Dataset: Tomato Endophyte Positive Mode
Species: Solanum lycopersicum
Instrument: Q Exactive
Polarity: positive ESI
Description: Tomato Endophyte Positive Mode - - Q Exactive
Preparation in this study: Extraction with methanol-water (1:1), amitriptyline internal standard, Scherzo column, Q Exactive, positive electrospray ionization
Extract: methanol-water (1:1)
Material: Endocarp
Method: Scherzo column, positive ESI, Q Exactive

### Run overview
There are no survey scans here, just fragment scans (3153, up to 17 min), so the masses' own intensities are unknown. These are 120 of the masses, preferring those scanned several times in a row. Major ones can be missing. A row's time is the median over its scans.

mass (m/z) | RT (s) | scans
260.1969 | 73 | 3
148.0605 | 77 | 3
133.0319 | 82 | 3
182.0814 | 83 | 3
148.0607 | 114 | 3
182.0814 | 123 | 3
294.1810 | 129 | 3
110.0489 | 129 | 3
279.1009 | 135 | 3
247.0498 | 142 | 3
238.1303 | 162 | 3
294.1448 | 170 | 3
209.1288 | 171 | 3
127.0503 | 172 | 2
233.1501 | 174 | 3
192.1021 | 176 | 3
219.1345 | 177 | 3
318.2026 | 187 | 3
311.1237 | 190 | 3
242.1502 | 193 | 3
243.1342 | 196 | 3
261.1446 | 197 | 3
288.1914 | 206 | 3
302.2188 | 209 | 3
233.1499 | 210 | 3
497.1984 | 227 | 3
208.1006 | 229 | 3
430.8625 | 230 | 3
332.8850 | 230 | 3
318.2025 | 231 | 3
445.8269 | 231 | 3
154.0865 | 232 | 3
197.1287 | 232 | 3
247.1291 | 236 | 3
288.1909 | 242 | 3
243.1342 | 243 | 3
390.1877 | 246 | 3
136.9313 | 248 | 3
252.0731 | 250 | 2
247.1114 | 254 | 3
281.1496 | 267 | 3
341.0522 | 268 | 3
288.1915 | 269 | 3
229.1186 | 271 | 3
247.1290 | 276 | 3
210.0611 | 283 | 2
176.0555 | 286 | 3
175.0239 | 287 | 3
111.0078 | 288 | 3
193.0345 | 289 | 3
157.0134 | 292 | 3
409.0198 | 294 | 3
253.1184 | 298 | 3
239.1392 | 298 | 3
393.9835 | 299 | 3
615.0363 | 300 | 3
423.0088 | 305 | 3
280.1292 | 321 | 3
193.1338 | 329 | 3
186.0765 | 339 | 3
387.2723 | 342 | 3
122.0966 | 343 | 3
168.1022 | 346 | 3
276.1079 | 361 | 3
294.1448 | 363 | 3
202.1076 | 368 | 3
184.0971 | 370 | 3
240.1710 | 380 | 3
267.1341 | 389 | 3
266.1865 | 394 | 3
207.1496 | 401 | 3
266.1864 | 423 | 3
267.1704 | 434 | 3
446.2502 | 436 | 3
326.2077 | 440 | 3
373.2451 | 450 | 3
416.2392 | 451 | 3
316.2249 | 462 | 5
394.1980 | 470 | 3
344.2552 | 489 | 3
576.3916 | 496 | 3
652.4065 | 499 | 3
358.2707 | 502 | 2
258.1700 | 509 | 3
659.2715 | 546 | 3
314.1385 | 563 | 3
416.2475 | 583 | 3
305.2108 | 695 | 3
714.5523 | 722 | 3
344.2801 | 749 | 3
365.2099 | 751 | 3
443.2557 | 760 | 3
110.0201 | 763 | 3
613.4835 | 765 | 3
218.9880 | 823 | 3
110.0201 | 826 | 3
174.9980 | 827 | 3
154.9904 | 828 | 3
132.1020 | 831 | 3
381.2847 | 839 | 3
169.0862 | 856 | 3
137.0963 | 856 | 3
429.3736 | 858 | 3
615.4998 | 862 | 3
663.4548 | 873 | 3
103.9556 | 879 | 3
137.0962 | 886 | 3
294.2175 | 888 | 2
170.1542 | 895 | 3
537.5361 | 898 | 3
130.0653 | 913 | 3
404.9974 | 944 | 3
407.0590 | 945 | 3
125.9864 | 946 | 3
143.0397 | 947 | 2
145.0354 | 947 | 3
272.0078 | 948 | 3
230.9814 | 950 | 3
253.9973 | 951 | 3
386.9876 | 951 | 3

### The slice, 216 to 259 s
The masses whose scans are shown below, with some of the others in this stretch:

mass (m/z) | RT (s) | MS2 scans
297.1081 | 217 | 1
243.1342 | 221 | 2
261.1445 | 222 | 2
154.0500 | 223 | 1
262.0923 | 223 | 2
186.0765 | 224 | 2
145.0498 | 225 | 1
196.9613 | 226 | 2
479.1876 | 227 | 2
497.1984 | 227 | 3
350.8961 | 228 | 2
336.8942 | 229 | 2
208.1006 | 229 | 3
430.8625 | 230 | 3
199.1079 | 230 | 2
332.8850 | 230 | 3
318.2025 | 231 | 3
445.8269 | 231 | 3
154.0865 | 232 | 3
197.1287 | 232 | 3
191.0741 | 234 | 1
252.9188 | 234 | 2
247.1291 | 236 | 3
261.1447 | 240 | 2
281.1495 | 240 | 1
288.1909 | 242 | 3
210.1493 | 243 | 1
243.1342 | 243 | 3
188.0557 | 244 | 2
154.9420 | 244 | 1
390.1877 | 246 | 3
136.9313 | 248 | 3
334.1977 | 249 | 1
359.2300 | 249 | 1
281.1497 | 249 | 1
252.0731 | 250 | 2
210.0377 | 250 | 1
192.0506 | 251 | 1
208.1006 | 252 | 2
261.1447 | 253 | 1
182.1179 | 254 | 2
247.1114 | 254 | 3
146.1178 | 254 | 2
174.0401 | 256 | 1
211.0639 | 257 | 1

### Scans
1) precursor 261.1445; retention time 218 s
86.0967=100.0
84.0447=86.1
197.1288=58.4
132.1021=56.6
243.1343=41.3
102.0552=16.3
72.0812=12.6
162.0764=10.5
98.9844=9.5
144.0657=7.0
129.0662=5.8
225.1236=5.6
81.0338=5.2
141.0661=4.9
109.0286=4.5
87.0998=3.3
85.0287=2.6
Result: C11H21N2O5+; most likely C11H20N2O5 as [M+H]+. No structure assigned. Estimated probability 0.96. Class: Carboxylic acids and derivatives.
Assigned peaks:
72.0812 C4H10N+
81.0338 C5H5O+
84.0447 C4H6NO+
86.0967 C5H12N+
102.0552 C4H8NO2+
109.0286 C6H5O2+
129.0662 C5H9N2O2+
132.1021 C6H14NO2+
141.0661 C6H9N2O2+
144.0657 C6H10NO3+
162.0764 C6H12NO4+ (C5H9NO lost)
197.1288 C10H17N2O2+ (CH2O2 + H2O lost)
225.1236 C11H17N2O3+ (2 H2O lost)
243.1343 C11H19N2O4+ (H2O lost)
Possible structures for C11H20N2O5 [M+H]+ (probability):
0.43 glutamylisoleucine, CCC(C)C(NC(=O)C(N)CCC(=O)O)C(=O)O
0.03 Glu-Leu, CC(C)CC(NC(=O)C(N)CCC(=O)O)C(=O)O
0.03 gamma-Glu-Ile, CCC(C)C(NC(=O)CCC(N)C(=O)O)C(=O)O
0.51 something else

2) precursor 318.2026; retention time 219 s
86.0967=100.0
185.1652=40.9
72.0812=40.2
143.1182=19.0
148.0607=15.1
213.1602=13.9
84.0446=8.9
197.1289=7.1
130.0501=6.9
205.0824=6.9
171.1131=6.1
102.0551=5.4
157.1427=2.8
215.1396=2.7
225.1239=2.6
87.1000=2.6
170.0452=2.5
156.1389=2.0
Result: C14H28N3O5+; most likely C14H27N3O5 as [M+H]+. No structure assigned. Estimated probability 0.97. Class: Polypeptides.
Assigned peaks:
72.0812 C4H10N+
84.0446 C4H6NO+
86.0967 C5H12N+
102.0551 C4H8NO2+
130.0501 C5H8NO3+
143.1182 C7H15N2O+
148.0607 C5H10NO4+
171.1131 C8H15N2O2+
185.1652 C10H21N2O+
197.1289 C10H17N2O2+
205.0824 C7H13N2O5+
213.1602 C11H21N2O2+
Possible structures for C14H27N3O5 [M+H]+ (probability):
0.13 Val-Ile-Ser, CCC(C)C(NC(=O)C(N)C(C)C)C(=O)NC(CO)C(=O)O
0.06 Val-Leu-Ser, CC(C)CC(NC(=O)C(N)C(C)C)C(=O)NC(CO)C(=O)O
0.06 Ile-Val-Ser, CCC(C)C(N)C(=O)NC(C(=O)NC(CO)C(=O)O)C(C)C
0.03 Leu-Val-Ser, CC(C)CC(N)C(=O)NC(C(=O)NC(CO)C(=O)O)C(C)C
0.72 something else

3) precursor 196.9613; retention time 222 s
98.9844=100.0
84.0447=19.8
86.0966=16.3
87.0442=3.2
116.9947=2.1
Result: Possibly a dimer of the ion at 98.9844. Neutral losses: H3PO4 to 98.9844.

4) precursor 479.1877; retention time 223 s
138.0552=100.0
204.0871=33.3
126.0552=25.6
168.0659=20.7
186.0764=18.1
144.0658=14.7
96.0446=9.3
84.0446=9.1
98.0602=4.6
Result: [M+H-H2O]+ of C19H32N2O13; probably (NAG)(NAM)-None, CC(=O)NC1C(OC2C(CO)OC(O)C(NC(C)=O)C2OC(C)C(=O)O)OC(CO)C(O)C1O or a near isomer. Estimated probability 0.82. Class: Organooxygen compounds.
Assigned peaks:
84.0446 C4H6NO+
96.0446 C5H6NO+
98.0602 C5H8NO+
126.0552 C6H8NO2+
138.0552 C7H8NO2+
144.0658 C6H10NO3+
168.0659 C8H10NO3+
186.0764 C8H12NO4+
204.0871 C8H14NO5+
Possible structures (probability):
0.24 (NAG)(NAM)-None, CC(=O)NC1C(OC2C(CO)OC(O)C(NC(C)=O)C2OC(C)C(=O)O)OC(CO)C(O)C1O as [M+H-H2O]+
0.07 (NAG)(anNAM)-None, CC(=O)NC1C(OC2C3COC(O3)C(NC(C)=O)C2OC(C)C(=O)O)OC(CO)C(O)C1O as [M+H]+
0.07 beta-MurNAc-(1->4)-GlcpNAc, CC(=O)NC1C(O)OC(CO)C(OC2OC(CO)C(O)C(OC(C)C(=O)O)C2NC(C)=O)C1O as [M+H-H2O]+
0.03 CC(=O)NC1C(OC(=O)C(C)OC2C(O)C(CO)OC(O)C2NC(C)=O)OC(CO)C(O)C1O as [M+H-H2O]+
0.59 something else

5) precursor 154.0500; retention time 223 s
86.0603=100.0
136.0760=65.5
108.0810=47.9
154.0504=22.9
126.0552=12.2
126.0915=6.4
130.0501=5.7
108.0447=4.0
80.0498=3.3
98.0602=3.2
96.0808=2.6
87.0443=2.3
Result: Composition C7H8NO3+; not identified further.

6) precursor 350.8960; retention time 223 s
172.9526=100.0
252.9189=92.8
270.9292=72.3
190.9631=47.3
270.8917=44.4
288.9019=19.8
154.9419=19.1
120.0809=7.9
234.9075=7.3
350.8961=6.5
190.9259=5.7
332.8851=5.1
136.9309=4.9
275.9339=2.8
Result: Likely inorganic or metal-containing ion. Estimated probability 0.80.

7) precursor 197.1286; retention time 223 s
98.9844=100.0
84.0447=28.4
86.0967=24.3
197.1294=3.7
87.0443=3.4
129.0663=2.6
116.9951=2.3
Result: Composition C10H17N2O2+; not identified further. Possibly formed in the source. Some main peaks are unassigned, so the spectrum may be mixed.

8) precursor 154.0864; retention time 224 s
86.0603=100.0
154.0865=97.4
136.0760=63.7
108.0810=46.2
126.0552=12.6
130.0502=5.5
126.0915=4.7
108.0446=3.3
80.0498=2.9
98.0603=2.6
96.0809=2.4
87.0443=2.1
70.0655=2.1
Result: Composition C8H12NO2+; not identified further. Estimated probability 1.00.
Assigned peaks:
86.0603 C4H8NO+ (C4H4O lost)
108.0810 C7H10N+ (CH2O2 lost)
126.0552 C6H8NO2+ (C2H4 lost)
126.0915 C7H12NO+ (CO lost)
136.0760 C8H10NO+ (H2O lost)
154.0865 C8H12NO2+ precursor

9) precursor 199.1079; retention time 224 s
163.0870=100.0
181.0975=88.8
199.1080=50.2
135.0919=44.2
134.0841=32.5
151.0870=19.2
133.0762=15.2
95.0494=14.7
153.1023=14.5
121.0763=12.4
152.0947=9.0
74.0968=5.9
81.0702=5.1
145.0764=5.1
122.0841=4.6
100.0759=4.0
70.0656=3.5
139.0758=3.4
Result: C9H15N2O3+; most likely C9H14N2O3 as [M+H]+. No structure assigned. Estimated probability 0.94. Class: Diazines.
Assigned peaks:
74.0968 C4H12N+
81.0702 C6H9+
95.0494 C6H7O+
100.0759 C5H10NO+ (C4H5NO2 lost)
121.0763 C7H9N2+ (C2H6O3 lost)
133.0762 C8H9N2+
134.0841 C8H10N2+•
135.0919 C8H11N2+ (CH2O2 + H2O lost)
145.0764 C9H9N2+ (3 H2O lost)
151.0870 C8H11N2O+ (CH4O2 lost)
153.1023 C8H13N2O+ (CH2O2 lost)
163.0870 C9H11N2O+ (2 H2O lost)
181.0975 C9H13N2O2+ (H2O lost)
199.1080 C9H15N2O3+ precursor
Possible structures for C9H14N2O3 [M+H]+ (probability):
0.26 2-Methyl-3-(2',3',4'-trihydroxybutyl)pyrazine, Cc1nccnc1CC(O)C(O)CO
0.22 4-(6-methylpyrazin-2-yl)butane-1,2,3-triol, Cc1cncc(CC(O)C(O)CO)n1
0.52 something else

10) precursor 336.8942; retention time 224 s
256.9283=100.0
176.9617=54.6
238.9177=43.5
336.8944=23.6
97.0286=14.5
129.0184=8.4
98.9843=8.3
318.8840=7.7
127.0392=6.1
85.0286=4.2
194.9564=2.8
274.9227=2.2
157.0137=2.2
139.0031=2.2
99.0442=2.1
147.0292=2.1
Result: Likely inorganic or metal-containing ion. Estimated probability 0.80.

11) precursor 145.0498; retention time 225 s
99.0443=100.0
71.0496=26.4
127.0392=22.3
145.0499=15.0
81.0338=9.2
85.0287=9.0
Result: Composition C6H9O4+; not identified further. Estimated probability 1.00.
Assigned peaks:
71.0496 C4H7O+ (C2H2O3 lost)
81.0338 C5H5O+ (CH2O2 + H2O lost)
85.0287 C4H5O2+ (C2H4O2 lost)
99.0443 C5H7O2+ (CH2O2 lost)
127.0392 C6H7O3+ (H2O lost)
145.0499 C6H9O4+ precursor

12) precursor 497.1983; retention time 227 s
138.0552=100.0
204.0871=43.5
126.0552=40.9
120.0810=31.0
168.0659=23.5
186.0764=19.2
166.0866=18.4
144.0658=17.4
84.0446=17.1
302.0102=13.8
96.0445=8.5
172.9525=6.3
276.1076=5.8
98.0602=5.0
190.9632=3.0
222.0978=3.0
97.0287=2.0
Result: Appears at about the same time as scan 4, and together they fit one molecule, C19H32N2O13, as [M+H-H2O]+ there and [M+H]+ here. [M+H]+ of C19H32N2O13; probably (NAG)(NAM)-None, CC(=O)NC1C(OC2C(CO)OC(O)C(NC(C)=O)C2OC(C)C(=O)O)OC(CO)C(O)C1O or a near isomer. Estimated probability 0.76. Class: Organooxygen compounds.
Assigned peaks:
84.0446 C4H6NO+
96.0445 C5H6NO+
98.0602 C5H8NO+
120.0810 C8H10N+
126.0552 C6H8NO2+
138.0552 C7H8NO2+
144.0658 C6H10NO3+
166.0866 C9H12NO2+
168.0659 C8H10NO3+
186.0764 C8H12NO4+
204.0871 C8H14NO5+
276.1076 C11H18NO7+
Possible structures for C19H32N2O13 [M+H]+ (probability):
0.23 (NAG)(NAM)-None, CC(=O)NC1C(OC2C(CO)OC(O)C(NC(C)=O)C2OC(C)C(=O)O)OC(CO)C(O)C1O
0.15 beta-MurNAc-(1->4)-GlcpNAc, CC(=O)NC1C(O)OC(CO)C(OC2OC(CO)C(O)C(OC(C)C(=O)O)C2NC(C)=O)C1O
0.62 something else

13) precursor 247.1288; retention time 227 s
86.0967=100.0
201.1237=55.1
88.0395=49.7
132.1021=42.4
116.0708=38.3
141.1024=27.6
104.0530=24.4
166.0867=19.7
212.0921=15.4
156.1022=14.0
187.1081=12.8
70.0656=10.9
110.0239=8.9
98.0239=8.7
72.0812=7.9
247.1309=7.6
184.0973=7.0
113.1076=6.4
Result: Level 3: C10H18N2O5 | [M+H]+ | aspartylleucine or isomer | CC(C)CC(NC(=O)C(N)CC(=O)O)C(=O)O. Belongs to Organic acids and derivatives > Carboxylic acids and derivatives.
Assigned peaks:
70.0656 C4H8N+
72.0812 C4H10N+
86.0967 C5H12N+
88.0395 C3H6NO2+
98.0239 C4H4NO2+
110.0239 C5H4NO2+
113.1076 C6H13N2+
116.0708 C5H10NO2+
132.1021 C6H14NO2+
141.1024 C7H13N2O+
156.1022 C8H14NO2+ (C2H5NO3 lost)
166.0867 C9H12NO2+
184.0973 C9H14NO3+ (CH5NO2 lost)
187.1081 C8H15N2O3+ (C2H4O2 lost)
201.1237 C9H17N2O3+ (CH2O2 lost)
212.0921 C10H14NO4+ (H2O + NH3 lost)
247.1309 C10H19N2O5+ precursor

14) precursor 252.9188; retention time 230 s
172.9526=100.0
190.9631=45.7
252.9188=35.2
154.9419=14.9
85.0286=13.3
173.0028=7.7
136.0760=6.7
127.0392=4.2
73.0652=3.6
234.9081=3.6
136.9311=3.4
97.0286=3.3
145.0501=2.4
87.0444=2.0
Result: Likely inorganic or metal-containing ion. Estimated probability 0.80.

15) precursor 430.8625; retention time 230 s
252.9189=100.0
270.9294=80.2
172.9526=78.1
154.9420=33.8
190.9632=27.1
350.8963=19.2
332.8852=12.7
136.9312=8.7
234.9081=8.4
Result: Likely inorganic or metal-containing ion. Estimated probability 0.80.

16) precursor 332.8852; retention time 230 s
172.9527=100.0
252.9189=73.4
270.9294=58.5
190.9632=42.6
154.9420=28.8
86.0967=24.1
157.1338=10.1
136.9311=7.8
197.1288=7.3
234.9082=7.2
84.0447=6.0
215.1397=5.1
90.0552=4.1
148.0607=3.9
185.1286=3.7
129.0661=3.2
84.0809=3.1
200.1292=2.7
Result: Likely inorganic or metal-containing ion. Estimated probability 0.80.

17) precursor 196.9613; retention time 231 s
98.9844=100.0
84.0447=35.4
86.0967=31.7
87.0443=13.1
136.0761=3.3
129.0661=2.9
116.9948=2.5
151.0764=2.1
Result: Possibly a dimer of the ion at 98.9844. Neutral losses: H3PO4 to 98.9844.

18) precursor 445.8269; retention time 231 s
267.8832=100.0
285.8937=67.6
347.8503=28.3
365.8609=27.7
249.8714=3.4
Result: Likely inorganic or metal-containing ion. Estimated probability 0.80.

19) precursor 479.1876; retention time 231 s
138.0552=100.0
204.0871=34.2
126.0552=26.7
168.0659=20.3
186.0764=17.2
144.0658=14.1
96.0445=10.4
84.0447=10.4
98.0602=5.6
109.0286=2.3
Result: [M+H-H2O]+ of C19H32N2O13; probably (NAG)(NAM)-None, CC(=O)NC1C(OC2C(CO)OC(O)C(NC(C)=O)C2OC(C)C(=O)O)OC(CO)C(O)C1O or a near isomer. Estimated probability 0.82. Class: Organooxygen compounds.
Assigned peaks:
84.0447 C4H6NO+
96.0445 C5H6NO+
98.0602 C5H8NO+
126.0552 C6H8NO2+
138.0552 C7H8NO2+
144.0658 C6H10NO3+
168.0659 C8H10NO3+
186.0764 C8H12NO4+
204.0871 C8H14NO5+
Possible structures (probability):
0.24 (NAG)(NAM)-None, CC(=O)NC1C(OC2C(CO)OC(O)C(NC(C)=O)C2OC(C)C(=O)O)OC(CO)C(O)C1O as [M+H-H2O]+
0.07 (NAG)(anNAM)-None, CC(=O)NC1C(OC2C3COC(O3)C(NC(C)=O)C2OC(C)C(=O)O)OC(CO)C(O)C1O as [M+H]+
0.07 beta-MurNAc-(1->4)-GlcpNAc, CC(=O)NC1C(O)OC(CO)C(OC2OC(CO)C(O)C(OC(C)C(=O)O)C2NC(C)=O)C1O as [M+H-H2O]+
0.03 CC(=O)NC1C(OC(=O)C(C)OC2C(O)C(CO)OC(O)C2NC(C)=O)OC(CO)C(O)C1O as [M+H-H2O]+
0.59 something else

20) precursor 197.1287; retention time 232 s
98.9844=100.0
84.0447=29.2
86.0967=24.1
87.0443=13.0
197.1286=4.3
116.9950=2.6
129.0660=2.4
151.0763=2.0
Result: Composition C10H17N2O2+; not identified further. Possibly formed in the source. Some main peaks are unassigned, so the spectrum may be mixed.

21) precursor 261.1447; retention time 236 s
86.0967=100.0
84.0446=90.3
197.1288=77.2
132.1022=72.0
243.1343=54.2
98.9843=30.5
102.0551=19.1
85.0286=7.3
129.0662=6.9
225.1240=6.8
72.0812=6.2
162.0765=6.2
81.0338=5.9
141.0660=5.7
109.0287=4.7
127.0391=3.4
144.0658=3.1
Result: [M+H]+ of C11H20N2O5; a weak lead is Glu-Leu, CC(C)CC(NC(=O)C(N)CCC(=O)O)C(=O)O or something close to it. Estimated probability 0.52. Class: Carboxylic acids and derivatives.
Assigned peaks:
72.0812 C4H10N+
81.0338 C5H5O+
84.0446 C4H6NO+
85.0286 C4H5O2+
86.0967 C5H12N+
102.0551 C4H8NO2+
109.0287 C6H5O2+
129.0662 C5H9N2O2+
132.1022 C6H14NO2+
141.0660 C6H9N2O2+
162.0765 C6H12NO4+ (C5H9NO lost)
197.1288 C10H17N2O2+ (CH2O2 + H2O lost)
225.1240 C11H17N2O3+ (2 H2O lost)
243.1343 C11H19N2O4+ (H2O lost)
Possible structures for C11H20N2O5 [M+H]+ (probability):
0.41 Glu-Leu, CC(C)CC(NC(=O)C(N)CCC(=O)O)C(=O)O
0.59 something else

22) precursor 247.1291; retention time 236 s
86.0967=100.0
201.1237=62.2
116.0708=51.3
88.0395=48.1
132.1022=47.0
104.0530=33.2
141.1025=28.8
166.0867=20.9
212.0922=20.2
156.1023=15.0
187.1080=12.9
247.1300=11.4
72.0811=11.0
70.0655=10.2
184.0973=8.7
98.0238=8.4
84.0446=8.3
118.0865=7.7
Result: [M+H]+ of C10H18N2O5; a weak lead is Asp-Ile, CCC(C)C(NC(=O)C(N)CC(=O)O)C(=O)O or something close to it. Estimated probability 0.63. Class: Carboxylic acids and derivatives.
Assigned peaks:
70.0655 C4H8N+
72.0811 C4H10N+
84.0446 C4H6NO+
86.0967 C5H12N+
88.0395 C3H6NO2+
98.0238 C4H4NO2+
116.0708 C5H10NO2+
118.0865 C5H12NO2+
132.1022 C6H14NO2+
141.1025 C7H13N2O+
156.1023 C8H14NO2+ (C2H5NO3 lost)
166.0867 C9H12NO2+
184.0973 C9H14NO3+ (CH5NO2 lost)
187.1080 C8H15N2O3+ (C2H4O2 lost)
201.1237 C9H17N2O3+ (CH2O2 lost)
212.0922 C10H14NO4+ (H2O + NH3 lost)
247.1300 C10H19N2O5+ precursor

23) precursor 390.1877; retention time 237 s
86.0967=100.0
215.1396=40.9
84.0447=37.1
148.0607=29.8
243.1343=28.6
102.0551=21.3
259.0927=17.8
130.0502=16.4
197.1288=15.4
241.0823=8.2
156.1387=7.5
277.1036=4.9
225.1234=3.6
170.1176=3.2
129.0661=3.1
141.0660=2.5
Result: [M+H]+ of C16H27N3O8; a weak lead is Glu-Leu-Glu, CC(C)CC(NC(=O)C(N)CCC(=O)O)C(=O)NC(CCC(=O)O)C(=O)O or something close to it. Estimated probability 0.62. Class: Polypeptides.
Assigned peaks:
84.0447 C4H6NO+
86.0967 C5H12N+
102.0551 C4H8NO2+
130.0502 C5H8NO3+
148.0607 C5H10NO4+
156.1387 C9H18NO+
197.1288 C10H17N2O2+
215.1396 C10H19N2O3+
241.0823 C10H13N2O5+
243.1343 C11H19N2O4+
259.0927 C10H15N2O6+
277.1036 C10H17N2O7+

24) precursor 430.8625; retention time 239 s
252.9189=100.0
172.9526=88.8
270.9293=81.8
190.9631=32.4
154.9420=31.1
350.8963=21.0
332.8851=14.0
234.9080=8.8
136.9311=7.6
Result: Likely inorganic or metal-containing ion. Estimated probability 0.80.

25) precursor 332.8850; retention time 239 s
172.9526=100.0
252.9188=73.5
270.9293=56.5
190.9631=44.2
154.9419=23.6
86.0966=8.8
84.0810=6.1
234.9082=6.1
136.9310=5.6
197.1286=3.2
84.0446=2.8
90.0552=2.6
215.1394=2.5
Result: Likely inorganic or metal-containing ion. Estimated probability 0.80.

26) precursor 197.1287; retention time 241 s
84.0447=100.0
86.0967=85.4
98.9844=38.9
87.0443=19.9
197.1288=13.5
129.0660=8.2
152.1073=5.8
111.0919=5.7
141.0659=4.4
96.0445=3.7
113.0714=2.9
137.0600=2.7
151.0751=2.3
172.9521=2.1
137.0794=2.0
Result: Composition C10H17N2O2+; not identified further. Estimated probability 0.93. Class: Carboxylic acids and derivatives. Possibly formed in the source.
Assigned peaks:
84.0447 C4H6NO+
86.0967 C5H12N+
87.0443 C4H7O2+
111.0919 C6H11N2+ (C4H6O2 lost)
129.0660 C5H9N2O2+ (C5H8 lost)
141.0659 C6H9N2O2+ (C4H8 lost)
152.1073 C9H14NO+ (CH3NO lost)
197.1288 C10H17N2O2+ precursor

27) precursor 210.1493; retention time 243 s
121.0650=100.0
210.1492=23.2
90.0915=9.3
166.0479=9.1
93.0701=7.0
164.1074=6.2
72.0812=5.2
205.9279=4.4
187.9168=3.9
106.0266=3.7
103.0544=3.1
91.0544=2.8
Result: Composition C12H20NO2+; not identified further. Estimated probability 0.92.
Assigned peaks:
72.0812 C4H10N+
90.0915 C4H12NO+
93.0701 C7H9+
121.0650 C8H9O+ (C4H11NO lost)
164.1074 C10H14NO+ (C2H6O lost)
210.1492 C12H20NO2+ precursor

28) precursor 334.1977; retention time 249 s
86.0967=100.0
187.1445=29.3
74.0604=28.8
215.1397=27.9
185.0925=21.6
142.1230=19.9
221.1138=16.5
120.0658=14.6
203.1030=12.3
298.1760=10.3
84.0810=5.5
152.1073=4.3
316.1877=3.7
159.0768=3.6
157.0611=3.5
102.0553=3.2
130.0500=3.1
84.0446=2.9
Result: [M+H]+ of C14H27N3O6; a weak lead is Thr-Thr-Ile, CCC(C)C(NC(=O)C(NC(=O)C(N)C(C)O)C(C)O)C(=O)O or something close to it. Estimated probability 0.51. Class: Polypeptides.
Assigned peaks:
74.0604 C3H8NO+
84.0810 C5H10N+
86.0967 C5H12N+
120.0658 C4H10NO3+
142.1230 C8H16NO+
152.1073 C9H14NO+
185.0925 C8H13N2O3+
187.1445 C9H19N2O2+
203.1030 C8H15N2O4+
215.1397 C10H19N2O3+
221.1138 C8H17N2O5+
298.1760 C14H24N3O4+ (2 H2O lost)

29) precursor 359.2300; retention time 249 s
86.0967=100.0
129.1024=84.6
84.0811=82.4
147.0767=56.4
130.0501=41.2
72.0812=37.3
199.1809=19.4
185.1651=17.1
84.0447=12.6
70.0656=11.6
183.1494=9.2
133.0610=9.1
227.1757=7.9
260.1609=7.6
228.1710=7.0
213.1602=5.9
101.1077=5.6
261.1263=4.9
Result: C16H31N4O5+; most likely C16H30N4O5 as [M+H]+. No structure assigned. Estimated probability 0.96. Class: Polypeptides.
Assigned peaks:
70.0656 C4H8N+
72.0812 C4H10N+
84.0447 C4H6NO+
84.0811 C5H10N+
86.0967 C5H12N+
101.1077 C5H13N2+
129.1024 C6H13N2O+
130.0501 C5H8NO3+
133.0610 C4H9N2O3+
147.0767 C5H11N2O3+
183.1494 C10H19N2O+
185.1651 C10H21N2O+
199.1809 C11H23N2O+
213.1602 C11H21N2O2+
227.1757 C12H23N2O2+
228.1710 C11H22N3O2+
260.1609 C11H22N3O4+ (C5H9NO lost)

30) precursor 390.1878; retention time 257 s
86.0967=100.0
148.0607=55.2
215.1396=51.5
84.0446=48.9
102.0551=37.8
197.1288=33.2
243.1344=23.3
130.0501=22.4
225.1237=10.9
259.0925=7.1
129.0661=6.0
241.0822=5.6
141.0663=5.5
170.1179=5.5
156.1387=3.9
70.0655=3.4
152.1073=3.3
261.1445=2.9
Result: [M+H]+ of C16H27N3O8; a weak lead is Glu-Leu-Glu, CC(C)CC(NC(=O)C(N)CCC(=O)O)C(=O)NC(CCC(=O)O)C(=O)O or something close to it. Estimated probability 0.63. Class: Polypeptides.
Assigned peaks:
84.0446 C4H6NO+
86.0967 C5H12N+
102.0551 C4H8NO2+
129.0661 C5H9N2O2+
130.0501 C5H8NO3+
141.0663 C6H9N2O2+
148.0607 C5H10NO4+
170.1179 C9H16NO2+
197.1288 C10H17N2O2+
215.1396 C10H19N2O3+
225.1237 C11H17N2O3+
241.0822 C10H13N2O5+
243.1344 C11H19N2O4+
259.0925 C10H15N2O6+

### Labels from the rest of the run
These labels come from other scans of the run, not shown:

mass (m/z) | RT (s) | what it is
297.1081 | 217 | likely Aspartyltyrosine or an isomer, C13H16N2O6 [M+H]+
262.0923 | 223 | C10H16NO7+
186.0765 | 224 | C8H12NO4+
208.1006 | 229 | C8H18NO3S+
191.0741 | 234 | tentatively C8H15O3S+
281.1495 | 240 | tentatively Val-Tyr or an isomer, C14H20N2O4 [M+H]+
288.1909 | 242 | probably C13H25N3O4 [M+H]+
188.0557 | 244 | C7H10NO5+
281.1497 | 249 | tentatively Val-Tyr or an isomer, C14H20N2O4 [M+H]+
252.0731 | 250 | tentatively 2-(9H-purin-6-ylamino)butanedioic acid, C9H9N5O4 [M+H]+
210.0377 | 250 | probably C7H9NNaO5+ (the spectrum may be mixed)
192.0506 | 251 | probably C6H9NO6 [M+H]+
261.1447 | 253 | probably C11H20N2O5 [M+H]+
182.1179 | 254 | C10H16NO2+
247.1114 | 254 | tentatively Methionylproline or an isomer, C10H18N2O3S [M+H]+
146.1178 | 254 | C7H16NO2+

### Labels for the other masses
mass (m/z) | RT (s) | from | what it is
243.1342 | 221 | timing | probably [M+H-H2O]+ of the molecule that gives 261.1445 (C11H20N2O5)
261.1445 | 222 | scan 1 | probably C11H20N2O5 [M+H]+
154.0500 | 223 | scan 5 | probably C7H8NO3+
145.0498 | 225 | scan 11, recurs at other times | C6H9O4+ (perhaps background, or a peak's tail)
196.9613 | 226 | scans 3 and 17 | no label
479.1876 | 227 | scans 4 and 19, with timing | probably [M+H-H2O]+ of the molecule that gives 497.1984 (likely (NAG)(NAM)-None or an isomer)
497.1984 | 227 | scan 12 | likely (NAG)(NAM)-None or an isomer, C19H32N2O13 [M+H]+
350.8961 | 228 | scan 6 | probably an inorganic or metal-containing ion
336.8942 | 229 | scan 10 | probably an inorganic or metal-containing ion
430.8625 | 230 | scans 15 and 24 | probably an inorganic or metal-containing ion
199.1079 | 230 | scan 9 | probably C9H14N2O3 [M+H]+
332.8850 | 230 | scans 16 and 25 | probably an inorganic or metal-containing ion
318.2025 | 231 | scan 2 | probably C14H27N3O5 [M+H]+
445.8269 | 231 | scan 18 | probably an inorganic or metal-containing ion
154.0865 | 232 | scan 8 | C8H12NO2+
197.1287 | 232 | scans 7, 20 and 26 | probably C10H17N2O2+ (the spectrum may be mixed)
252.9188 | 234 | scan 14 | probably an inorganic or metal-containing ion
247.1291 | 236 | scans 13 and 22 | tentatively aspartylleucine or an isomer, C10H18N2O5 [M+H]+
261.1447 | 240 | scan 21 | tentatively Glu-Leu or an isomer, C11H20N2O5 [M+H]+
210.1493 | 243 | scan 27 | C12H20NO2+
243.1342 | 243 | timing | probably [M+H-H2O]+ of the molecule that gives 261.1447 (tentatively Glu-Leu or an isomer)
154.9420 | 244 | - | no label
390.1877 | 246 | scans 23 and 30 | tentatively Glu-Leu-Glu or an isomer, C16H27N3O8 [M+H]+
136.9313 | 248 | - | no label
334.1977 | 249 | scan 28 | tentatively Thr-Thr-Ile or an isomer, C14H27N3O6 [M+H]+
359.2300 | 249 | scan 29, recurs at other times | probably C16H30N4O5 [M+H]+ (perhaps background, or a peak's tail)
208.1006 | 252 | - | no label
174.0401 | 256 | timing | probably [M+H-H2O]+ of the molecule that gives 192.0506 (C6H9NO6)
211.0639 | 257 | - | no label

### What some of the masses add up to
- At 222 s, 2 masses probably come from one molecule, C11H20N2O5: 261.1445 [M+H]+ and 243.1342 [M+H-H2O]+.
- At 227 s, 2 masses probably come from one molecule, likely (NAG)(NAM)-None or an isomer (C19H32N2O13): 497.1984 [M+H]+ and 479.1876 [M+H-H2O]+.
- At 240 s, 2 masses probably come from one molecule, tentatively Glu-Leu or an isomer (C11H20N2O5): 261.1447 [M+H]+ and 243.1342 [M+H-H2O]+.
- At 251 s, 2 masses probably come from one molecule, C6H9NO6: 192.0506 [M+H]+ and 174.0401 [M+H-H2O]+.